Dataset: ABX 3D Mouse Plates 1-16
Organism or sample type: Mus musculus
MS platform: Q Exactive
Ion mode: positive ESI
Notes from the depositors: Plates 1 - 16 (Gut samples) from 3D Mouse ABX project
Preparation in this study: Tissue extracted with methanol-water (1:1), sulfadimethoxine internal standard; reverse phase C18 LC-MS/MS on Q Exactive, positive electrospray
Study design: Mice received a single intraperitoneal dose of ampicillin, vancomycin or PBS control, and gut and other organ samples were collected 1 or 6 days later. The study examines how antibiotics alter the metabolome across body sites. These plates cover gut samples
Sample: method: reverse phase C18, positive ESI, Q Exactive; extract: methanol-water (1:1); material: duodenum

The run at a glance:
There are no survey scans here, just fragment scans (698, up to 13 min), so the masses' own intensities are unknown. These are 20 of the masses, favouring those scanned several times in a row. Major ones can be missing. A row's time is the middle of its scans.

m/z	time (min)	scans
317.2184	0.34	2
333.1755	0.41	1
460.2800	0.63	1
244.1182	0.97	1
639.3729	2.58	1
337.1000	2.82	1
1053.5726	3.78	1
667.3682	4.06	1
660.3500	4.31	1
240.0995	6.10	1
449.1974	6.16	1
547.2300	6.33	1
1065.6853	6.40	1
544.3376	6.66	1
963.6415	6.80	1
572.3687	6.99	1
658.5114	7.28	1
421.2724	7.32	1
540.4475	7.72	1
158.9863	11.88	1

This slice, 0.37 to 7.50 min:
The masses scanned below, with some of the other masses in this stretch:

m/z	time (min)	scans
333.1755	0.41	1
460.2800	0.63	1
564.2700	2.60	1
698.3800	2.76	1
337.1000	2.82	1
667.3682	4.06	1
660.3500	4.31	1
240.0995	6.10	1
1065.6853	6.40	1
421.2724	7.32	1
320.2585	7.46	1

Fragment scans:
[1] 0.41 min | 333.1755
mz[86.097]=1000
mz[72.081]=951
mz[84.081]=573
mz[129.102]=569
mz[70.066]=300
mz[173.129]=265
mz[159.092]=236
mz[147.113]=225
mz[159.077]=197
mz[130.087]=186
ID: C13H25N4O6+; most likely C13H24N4O6 as [M+H]+. No structure assigned. Confidence 0.93.
Peak formulas, by exact mass: 173.129 C8H17N2O2+ (loss of C5H8N2O4); 159.092 C10H11N2+; 159.077 C6H11N2O3+ (loss of C7H14N2O3); 147.113 C6H15N2O2+ (loss of C7H10N2O4); 130.087 C6H12NO2+; 129.102 C6H13N2O+; 86.097 C5H12N+; 84.081 C5H10N+; 72.081 C4H10N+; 70.066 C4H8N+

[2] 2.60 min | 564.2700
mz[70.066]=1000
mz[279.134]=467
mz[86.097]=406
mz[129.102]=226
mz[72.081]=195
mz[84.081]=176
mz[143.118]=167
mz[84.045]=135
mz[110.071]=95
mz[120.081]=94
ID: Composition C26H38N5O9+; not identified further. Confidence 0.92. Likely class: Polypeptides.
Peak formulas, by exact mass: 279.134 C14H19N2O4+; 143.118 C7H15N2O+; 129.102 C6H13N2O+; 120.081 C8H10N+; 110.071 C5H8N3+; 86.097 C5H12N+; 84.081 C5H10N+; 84.045 C4H6NO+; 72.081 C4H10N+; 70.066 C4H8N+

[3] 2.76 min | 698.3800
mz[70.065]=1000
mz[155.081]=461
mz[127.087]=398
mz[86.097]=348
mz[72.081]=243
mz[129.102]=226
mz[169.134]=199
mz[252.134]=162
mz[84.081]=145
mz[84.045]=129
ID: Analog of Gplgiagq (CCC(C)C(NC(=O)CNC(=O)C(CC(C)C)NC(=O)C1CCCN1C(=O)CN)C(=O)NC(C)C(=O)NCC(=O)NC(CCC(N)=O)C(=O)O); mass difference -14.0157, -CH2. That gives C30H51N9O10 ([M+H]+). The scaffold is a hypothesis.
Peak formulas, by exact mass: 169.134 C9H17N2O+; 155.081 C7H11N2O2+; 129.102 C6H13N2O+; 127.087 C6H11N2O+; 86.097 C5H12N+; 84.081 C5H10N+; 84.045 C4H6NO+; 72.081 C4H10N+; 70.065 C4H8N+

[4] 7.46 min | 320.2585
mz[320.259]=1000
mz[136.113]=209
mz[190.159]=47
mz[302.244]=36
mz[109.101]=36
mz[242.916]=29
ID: Composition C20H34NO2+; not identified further. Confidence 1.00.
Peak formulas, by exact mass: 320.259 C20H34NO2+ (precursor); 190.159 C13H20N+ (loss of C7H14O2); 136.113 C9H14N+ (loss of C11H20O2); 109.101 C8H13+

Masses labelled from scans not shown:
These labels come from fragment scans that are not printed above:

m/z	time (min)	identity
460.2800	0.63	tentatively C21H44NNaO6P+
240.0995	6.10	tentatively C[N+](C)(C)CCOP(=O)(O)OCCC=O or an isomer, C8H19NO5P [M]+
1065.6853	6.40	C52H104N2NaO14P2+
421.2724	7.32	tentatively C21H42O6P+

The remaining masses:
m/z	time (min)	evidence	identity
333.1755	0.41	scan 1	probably C13H24N4O6 [M+H]+
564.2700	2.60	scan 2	C26H38N5O9+
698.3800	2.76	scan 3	probably C30H51N9O10 [M+H]+
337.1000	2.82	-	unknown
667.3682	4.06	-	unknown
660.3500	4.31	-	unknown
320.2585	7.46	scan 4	C20H34NO2+